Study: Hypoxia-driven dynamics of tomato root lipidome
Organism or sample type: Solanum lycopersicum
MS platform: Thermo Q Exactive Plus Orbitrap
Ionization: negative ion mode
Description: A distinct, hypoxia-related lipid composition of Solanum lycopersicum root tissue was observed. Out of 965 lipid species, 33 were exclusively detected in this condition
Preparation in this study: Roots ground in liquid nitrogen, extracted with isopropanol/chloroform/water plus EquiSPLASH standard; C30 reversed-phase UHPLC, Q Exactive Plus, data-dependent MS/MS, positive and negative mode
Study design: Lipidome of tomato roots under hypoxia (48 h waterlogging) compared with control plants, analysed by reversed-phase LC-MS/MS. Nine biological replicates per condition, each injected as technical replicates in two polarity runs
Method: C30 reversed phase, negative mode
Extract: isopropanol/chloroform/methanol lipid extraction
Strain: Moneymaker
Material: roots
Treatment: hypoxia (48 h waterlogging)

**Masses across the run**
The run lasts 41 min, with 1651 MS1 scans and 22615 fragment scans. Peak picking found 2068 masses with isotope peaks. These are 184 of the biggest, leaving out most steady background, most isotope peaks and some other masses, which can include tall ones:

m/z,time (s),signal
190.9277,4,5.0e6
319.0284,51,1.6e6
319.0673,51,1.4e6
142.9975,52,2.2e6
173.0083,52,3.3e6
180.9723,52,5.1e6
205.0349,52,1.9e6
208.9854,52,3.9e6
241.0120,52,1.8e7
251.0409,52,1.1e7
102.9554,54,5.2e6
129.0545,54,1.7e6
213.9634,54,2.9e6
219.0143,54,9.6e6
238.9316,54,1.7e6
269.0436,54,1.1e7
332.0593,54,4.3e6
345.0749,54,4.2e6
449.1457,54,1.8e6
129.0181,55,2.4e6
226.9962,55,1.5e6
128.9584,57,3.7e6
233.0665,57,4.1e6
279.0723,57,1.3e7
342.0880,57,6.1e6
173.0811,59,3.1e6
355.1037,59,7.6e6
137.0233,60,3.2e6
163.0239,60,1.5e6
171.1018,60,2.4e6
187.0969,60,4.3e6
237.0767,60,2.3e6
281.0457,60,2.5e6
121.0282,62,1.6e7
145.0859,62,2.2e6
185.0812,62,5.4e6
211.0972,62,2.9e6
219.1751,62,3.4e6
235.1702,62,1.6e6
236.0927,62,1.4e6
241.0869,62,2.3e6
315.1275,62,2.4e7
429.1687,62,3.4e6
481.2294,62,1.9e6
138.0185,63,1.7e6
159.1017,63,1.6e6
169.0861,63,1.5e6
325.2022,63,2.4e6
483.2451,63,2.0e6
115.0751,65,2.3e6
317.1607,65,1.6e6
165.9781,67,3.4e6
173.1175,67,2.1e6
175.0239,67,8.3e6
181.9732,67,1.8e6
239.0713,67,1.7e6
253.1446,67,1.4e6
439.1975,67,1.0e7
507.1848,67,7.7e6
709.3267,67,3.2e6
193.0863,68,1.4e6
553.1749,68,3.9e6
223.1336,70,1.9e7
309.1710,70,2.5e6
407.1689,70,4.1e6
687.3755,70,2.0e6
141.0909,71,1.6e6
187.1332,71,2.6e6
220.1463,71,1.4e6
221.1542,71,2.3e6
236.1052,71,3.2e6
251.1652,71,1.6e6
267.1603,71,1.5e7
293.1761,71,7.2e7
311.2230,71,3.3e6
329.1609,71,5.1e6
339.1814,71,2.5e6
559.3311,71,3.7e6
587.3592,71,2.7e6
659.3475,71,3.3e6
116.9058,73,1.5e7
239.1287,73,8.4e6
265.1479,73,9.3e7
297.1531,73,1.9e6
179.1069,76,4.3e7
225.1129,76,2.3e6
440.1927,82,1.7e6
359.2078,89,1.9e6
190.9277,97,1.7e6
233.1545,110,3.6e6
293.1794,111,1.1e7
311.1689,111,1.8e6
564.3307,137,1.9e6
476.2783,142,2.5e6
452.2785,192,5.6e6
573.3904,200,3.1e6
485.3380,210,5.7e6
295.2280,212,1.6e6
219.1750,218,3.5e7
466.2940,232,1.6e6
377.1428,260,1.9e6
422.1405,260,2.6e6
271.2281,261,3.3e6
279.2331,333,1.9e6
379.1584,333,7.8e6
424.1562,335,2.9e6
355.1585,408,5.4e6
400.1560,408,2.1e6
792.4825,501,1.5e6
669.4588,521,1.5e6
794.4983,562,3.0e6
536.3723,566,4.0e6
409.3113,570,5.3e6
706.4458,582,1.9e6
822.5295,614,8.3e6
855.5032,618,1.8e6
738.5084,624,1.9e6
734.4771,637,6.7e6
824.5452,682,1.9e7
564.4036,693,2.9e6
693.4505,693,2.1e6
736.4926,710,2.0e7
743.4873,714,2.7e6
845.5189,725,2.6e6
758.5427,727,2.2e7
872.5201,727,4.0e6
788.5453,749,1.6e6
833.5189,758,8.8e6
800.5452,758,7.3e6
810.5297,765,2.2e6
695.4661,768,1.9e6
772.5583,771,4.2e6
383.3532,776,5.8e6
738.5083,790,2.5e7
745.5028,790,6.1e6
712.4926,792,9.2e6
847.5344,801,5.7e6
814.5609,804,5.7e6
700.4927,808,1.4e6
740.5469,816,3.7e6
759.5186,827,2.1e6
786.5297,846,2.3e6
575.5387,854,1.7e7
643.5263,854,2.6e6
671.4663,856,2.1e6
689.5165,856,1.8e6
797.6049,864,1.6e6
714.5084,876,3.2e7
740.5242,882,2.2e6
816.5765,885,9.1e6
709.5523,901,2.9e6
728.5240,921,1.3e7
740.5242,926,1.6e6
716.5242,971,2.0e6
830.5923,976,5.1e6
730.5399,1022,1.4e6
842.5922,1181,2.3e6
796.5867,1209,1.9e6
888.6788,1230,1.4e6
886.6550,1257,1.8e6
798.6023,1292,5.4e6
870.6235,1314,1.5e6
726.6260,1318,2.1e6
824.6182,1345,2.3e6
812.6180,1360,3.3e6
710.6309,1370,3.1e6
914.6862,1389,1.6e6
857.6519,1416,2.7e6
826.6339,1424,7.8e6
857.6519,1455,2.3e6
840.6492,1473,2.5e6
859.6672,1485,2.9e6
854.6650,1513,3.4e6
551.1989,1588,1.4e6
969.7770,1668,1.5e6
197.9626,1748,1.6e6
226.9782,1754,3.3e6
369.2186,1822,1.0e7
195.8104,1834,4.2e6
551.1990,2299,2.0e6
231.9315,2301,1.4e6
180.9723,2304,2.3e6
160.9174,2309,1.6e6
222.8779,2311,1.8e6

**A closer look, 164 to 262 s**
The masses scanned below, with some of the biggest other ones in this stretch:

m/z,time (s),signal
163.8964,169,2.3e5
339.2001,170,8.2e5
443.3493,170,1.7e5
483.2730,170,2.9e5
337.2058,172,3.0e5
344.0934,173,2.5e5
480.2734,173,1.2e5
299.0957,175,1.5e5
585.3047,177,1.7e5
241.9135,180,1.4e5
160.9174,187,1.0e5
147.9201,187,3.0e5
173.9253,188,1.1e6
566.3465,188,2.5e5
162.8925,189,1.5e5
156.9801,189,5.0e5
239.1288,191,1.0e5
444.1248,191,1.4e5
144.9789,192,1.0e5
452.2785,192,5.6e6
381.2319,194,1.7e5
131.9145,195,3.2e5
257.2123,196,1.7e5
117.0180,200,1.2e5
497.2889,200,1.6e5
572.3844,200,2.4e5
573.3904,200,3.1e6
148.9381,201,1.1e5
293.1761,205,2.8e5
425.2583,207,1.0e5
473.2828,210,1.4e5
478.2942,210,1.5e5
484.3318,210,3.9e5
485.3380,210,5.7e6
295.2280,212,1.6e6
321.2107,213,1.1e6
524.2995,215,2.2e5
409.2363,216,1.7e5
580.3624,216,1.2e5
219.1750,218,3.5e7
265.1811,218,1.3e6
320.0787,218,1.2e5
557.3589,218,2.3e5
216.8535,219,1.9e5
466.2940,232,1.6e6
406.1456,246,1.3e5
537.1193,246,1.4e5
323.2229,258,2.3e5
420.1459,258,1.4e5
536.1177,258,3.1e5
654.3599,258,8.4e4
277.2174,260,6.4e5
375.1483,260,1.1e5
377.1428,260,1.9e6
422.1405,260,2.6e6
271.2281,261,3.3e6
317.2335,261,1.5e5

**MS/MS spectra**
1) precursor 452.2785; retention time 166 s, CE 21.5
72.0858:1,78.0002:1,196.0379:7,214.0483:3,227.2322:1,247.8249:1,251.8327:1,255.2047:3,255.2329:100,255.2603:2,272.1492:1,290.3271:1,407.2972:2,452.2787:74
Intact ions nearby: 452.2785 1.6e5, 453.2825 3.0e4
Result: lysophosphatidylethanolamine; LPE 16:0; C21H44NO7P; [M-H]-. Branching and the place of the chain on the backbone are not determined.
Assigned peaks: 196.0379 = C5H11NO5P- | 255.2329 = C16H31O2- | 452.2787 = precursor

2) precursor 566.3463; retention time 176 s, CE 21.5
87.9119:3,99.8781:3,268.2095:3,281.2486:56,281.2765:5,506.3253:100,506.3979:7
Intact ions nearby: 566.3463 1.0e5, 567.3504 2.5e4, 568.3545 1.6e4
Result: Fragments are those of a lysophosphatidylcholine. Mass fits LPC 18:1, C26H52NO7P, as [M+HCOO]-.
Assigned peaks: 281.2486 = C18H33O2- | 506.3253 = C25H49NO7P- loss of C2H4O2

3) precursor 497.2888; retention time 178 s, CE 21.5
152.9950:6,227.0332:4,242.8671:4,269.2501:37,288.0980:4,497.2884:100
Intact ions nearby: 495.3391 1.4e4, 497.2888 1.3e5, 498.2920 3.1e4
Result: Level 3: LPG 17:0 | C23H47O9P | [M-H]-. The spectrum gives chain length, not branching or attachment site.
Assigned peaks: 152.9950 = C3H6O5P- | 227.0332 = C6H12O7P- | 497.2884 = precursor

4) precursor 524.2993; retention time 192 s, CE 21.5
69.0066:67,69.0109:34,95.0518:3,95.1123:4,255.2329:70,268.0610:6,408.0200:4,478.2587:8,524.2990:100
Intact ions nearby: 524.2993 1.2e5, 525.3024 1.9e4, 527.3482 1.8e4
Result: The ion is C24H47NO9P-. Likely class: Glycerophospholipids. This scan alone may not settle the call.
Assigned peaks: 255.2329 = C16H31O2- | 478.2587 = C22H41NO8P- loss of C2H6O | 524.2990 = precursor

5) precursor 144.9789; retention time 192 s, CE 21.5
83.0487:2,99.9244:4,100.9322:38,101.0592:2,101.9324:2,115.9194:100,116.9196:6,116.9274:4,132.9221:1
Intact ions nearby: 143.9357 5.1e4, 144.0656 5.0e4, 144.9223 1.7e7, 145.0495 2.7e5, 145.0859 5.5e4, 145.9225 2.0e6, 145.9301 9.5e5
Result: Reads as inorganic or metal-containing ion. The spectrum may be mixed.

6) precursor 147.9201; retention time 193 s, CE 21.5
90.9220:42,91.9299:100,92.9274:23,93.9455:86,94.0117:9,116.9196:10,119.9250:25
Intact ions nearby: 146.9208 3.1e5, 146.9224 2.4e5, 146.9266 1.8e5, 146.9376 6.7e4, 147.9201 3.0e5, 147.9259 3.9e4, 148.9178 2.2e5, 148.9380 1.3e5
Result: Reads as inorganic or metal-containing ion.

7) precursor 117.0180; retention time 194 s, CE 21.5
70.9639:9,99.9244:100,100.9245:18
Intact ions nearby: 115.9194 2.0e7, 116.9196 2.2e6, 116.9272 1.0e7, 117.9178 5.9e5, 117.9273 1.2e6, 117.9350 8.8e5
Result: Reads as inorganic or metal-containing ion. The spectrum may be mixed.

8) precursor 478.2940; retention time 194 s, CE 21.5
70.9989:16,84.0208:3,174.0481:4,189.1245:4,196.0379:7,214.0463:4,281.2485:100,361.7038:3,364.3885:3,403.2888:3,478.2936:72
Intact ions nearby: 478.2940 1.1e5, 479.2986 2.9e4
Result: Fragments are those of a lysophosphatidylethanolamine. Mass fits LPE 18:1, C23H46NO7P, as [M-H]-. The chain is known only by its carbons and double bonds.
Assigned peaks: 196.0379 = C5H11NO5P- | 281.2485 = C18H33O2- | 478.2936 = precursor

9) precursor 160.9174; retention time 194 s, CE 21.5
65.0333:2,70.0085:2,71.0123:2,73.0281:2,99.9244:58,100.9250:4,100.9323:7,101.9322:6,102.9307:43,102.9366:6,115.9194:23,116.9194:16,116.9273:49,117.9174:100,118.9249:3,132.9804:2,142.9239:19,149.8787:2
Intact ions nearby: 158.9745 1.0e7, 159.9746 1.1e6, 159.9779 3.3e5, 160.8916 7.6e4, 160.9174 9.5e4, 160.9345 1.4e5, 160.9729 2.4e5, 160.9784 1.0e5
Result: Reads as inorganic or metal-containing ion. The spectrum may be mixed.

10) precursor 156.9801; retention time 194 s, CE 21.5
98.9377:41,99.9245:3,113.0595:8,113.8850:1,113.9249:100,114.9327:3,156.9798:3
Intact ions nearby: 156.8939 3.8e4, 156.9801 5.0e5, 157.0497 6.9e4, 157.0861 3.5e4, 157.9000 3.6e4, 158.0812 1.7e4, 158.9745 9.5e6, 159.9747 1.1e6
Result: Reads as inorganic or metal-containing ion.

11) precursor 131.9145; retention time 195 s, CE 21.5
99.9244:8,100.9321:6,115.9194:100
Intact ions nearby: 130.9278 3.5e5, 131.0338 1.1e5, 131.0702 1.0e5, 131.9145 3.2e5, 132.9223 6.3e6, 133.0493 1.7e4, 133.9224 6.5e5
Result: Reads as inorganic or metal-containing ion. This scan alone may not settle the call.

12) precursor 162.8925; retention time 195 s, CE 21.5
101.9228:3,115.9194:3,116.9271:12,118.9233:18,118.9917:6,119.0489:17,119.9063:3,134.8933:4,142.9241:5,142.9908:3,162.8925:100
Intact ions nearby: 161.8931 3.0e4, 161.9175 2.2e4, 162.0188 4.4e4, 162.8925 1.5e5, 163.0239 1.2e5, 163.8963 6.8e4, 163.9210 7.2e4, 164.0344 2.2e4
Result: Reads as inorganic or metal-containing ion. This scan alone may not settle the call. The spectrum may be mixed.

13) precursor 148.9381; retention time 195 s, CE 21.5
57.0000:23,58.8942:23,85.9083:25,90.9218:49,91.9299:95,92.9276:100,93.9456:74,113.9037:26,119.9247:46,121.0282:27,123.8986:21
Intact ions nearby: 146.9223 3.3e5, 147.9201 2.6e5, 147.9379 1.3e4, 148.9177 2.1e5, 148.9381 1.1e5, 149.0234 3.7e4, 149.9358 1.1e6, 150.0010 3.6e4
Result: Reads as inorganic or metal-containing ion. The spectrum may be mixed.

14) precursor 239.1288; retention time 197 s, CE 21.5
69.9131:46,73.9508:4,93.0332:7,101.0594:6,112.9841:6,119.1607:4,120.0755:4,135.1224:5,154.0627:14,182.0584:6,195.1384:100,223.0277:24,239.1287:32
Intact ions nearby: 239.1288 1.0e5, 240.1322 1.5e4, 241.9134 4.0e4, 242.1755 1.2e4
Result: Ion C13H19O4-, likely [M-H]- of C13H20O4; structure open. This scan alone may not settle the call.
Possible structures for C13H20O4 [M-H]- (probability): CC(C)CC(=O)C1=C(O)C(CC(C)C)OC1=O (0.06) | CC(C)(C)C(=O)C1(O)OC(=O)C=C1C(C)(C)C (in silico) (0.06) | something else (0.88)
Assigned peaks: 154.0627 = C8H10O3-• | 195.1384 = C12H19O2- loss of CO2 | 239.1287 = precursor

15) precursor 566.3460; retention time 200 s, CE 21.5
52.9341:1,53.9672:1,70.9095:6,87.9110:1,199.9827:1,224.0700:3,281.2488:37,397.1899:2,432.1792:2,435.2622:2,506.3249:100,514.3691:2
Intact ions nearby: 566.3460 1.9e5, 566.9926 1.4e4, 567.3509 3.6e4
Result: Level 3: LPC 18:1 | C26H52NO7P | [M+HCOO]-.
Assigned peaks: 281.2488 = C18H33O2- | 506.3249 = C25H49NO7P- loss of C2H4O2

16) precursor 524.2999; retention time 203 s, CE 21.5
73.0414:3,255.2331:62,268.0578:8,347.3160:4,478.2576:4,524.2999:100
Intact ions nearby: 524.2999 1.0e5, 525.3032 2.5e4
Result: Elutes with scan 8, and the two masses fit one molecule, C23H46NO7P, as [M-H]- there and [M+HCOO]- here. The ion is then C24H47NO9P-.
Assigned peaks: 255.2331 = C16H31O2- | 347.3160 = C20H43O4- | 478.2576 = C22H41NO8P- loss of C2H6O | 524.2999 = precursor

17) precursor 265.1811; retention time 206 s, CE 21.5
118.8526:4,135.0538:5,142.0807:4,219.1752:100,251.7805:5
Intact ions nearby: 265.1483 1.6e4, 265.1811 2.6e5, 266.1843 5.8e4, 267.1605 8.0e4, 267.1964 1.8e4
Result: The ion is C16H25O3-.
Assigned peaks: 219.1752 = C15H23O- loss of CH2O2

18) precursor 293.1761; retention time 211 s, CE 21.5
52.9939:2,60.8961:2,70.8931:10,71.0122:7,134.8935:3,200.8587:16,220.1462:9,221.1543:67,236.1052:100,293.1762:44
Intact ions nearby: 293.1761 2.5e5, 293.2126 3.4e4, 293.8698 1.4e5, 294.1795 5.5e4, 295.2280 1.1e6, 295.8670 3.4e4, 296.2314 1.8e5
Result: Ion C17H25O4-, likely [M-H]- of C17H26O4; structure open.
Possible structures for C17H26O4 [M-H]- (probability): CC(C)(C)C1=CC(O)(CCC(=O)O)C=C(C(C)(C)C)C1=O (0.36) | CCOC(=O)C1=CC(O)(C(C)(C)C)C(=O)C(C(C)(C)C)=C1 (0.04) | (3,5-ditert-butyl-4-hydroxyphenyl) 3-hydroxypropanoate, CC(C)(C)c1cc(OC(=O)CCO)cc(C(C)(C)C)c1O (0.04) | something else (0.56)
Assigned peaks: 221.1543 = C14H21O2- loss of C3H4O2 | 236.1052 = C13H16O4-• | 293.1762 = precursor

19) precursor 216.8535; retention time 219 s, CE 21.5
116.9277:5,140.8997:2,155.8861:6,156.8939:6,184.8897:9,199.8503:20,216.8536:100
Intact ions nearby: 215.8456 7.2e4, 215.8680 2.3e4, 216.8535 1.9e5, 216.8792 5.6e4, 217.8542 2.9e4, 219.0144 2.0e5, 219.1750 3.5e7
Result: Reads as inorganic or metal-containing ion.

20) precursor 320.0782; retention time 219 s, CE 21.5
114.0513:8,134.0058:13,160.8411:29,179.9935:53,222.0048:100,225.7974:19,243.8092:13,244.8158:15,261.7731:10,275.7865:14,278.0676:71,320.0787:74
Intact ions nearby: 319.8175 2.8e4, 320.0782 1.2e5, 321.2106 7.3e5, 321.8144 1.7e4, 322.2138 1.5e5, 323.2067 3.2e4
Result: Precursor loses C2H2O to 278.0676. Ranked ion formulas (unconfirmed): C15H14NO7-, score 0.82. If right, neutral C15H15NO7, [M-H]-.

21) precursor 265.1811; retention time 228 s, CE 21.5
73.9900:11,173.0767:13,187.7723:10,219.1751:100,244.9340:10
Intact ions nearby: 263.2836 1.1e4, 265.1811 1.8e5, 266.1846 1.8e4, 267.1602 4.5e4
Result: The ion is C16H25O3-.
Assigned peaks: 219.1751 = C15H23O- loss of CH2O2

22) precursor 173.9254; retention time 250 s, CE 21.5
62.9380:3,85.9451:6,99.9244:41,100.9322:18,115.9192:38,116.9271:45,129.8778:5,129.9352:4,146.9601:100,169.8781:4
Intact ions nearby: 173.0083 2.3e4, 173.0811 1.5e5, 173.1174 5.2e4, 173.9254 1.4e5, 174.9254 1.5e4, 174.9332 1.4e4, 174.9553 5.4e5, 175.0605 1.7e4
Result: Reads as inorganic or metal-containing ion.

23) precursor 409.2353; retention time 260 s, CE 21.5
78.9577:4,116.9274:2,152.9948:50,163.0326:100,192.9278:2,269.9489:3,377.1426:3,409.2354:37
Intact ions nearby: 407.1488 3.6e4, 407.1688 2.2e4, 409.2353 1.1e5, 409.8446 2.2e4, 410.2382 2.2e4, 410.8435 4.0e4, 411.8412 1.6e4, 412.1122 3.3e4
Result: Probably LPA 16:0, C19H39O7P, as [M-H]-. This scan alone may not settle the call.

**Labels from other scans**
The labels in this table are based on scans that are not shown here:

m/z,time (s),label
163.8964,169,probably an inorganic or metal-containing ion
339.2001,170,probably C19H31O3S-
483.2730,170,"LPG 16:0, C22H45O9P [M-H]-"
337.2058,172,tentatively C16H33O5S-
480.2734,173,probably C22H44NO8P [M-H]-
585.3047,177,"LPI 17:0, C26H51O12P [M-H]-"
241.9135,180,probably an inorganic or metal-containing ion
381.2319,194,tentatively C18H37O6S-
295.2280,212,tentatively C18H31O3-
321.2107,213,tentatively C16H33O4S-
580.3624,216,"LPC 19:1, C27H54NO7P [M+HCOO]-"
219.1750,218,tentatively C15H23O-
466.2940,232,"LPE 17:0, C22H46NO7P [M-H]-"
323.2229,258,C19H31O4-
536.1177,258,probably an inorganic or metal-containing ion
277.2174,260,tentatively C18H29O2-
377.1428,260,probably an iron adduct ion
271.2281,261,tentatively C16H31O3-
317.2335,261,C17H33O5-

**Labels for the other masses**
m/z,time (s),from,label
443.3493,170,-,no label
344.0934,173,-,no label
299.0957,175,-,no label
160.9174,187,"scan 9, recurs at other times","probably an inorganic or metal-containing ion (perhaps background, or a peak's tail)"
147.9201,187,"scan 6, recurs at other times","probably an inorganic or metal-containing ion (perhaps background, or a peak's tail)"
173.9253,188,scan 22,probably an inorganic or metal-containing ion
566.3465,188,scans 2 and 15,"LPC 18:1, C26H52NO7P [M+HCOO]-"
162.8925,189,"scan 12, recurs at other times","probably an inorganic or metal-containing ion (perhaps background, or a peak's tail)"
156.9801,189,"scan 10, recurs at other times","probably an inorganic or metal-containing ion (perhaps background, or a peak's tail)"
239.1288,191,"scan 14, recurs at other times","probably C13H20O4 [M-H]- (perhaps background, or a peak's tail)"
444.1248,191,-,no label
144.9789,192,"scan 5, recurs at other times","probably an inorganic or metal-containing ion (perhaps background, or a peak's tail)"
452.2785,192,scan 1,"LPE 16:0, C21H44NO7P [M-H]-"
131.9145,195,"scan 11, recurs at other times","probably an inorganic or metal-containing ion (perhaps background, or a peak's tail)"
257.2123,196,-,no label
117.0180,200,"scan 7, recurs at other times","probably an inorganic or metal-containing ion (perhaps background, or a peak's tail)"
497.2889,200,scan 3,"LPG 17:0, C23H47O9P [M-H]-"
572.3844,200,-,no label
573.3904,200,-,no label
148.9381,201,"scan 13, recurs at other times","probably an inorganic or metal-containing ion (perhaps background, or a peak's tail)"
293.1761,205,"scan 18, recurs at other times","probably C17H26O4 [M-H]- (perhaps background, or a peak's tail)"
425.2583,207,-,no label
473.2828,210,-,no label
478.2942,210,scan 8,"LPE 18:1, C23H46NO7P [M-H]-"
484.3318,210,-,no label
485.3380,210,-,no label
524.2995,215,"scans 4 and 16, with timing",probably [M+HCOO]- of the molecule that gives 478.2942 (LPE 18:1)
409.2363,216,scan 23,"likely LPA 16:0, C19H39O7P [M-H]-"
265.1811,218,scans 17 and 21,C16H25O3-
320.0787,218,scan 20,no label
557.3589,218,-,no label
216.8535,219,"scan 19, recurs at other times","probably an inorganic or metal-containing ion (perhaps background, or a peak's tail)"
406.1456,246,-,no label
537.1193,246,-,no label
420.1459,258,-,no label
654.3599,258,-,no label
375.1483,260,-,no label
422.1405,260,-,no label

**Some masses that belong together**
- At 210 s, 2 masses probably come from one molecule, LPE 18:1 (C23H46NO7P): 478.2942 [M-H]- and 524.2995 [M+HCOO]-.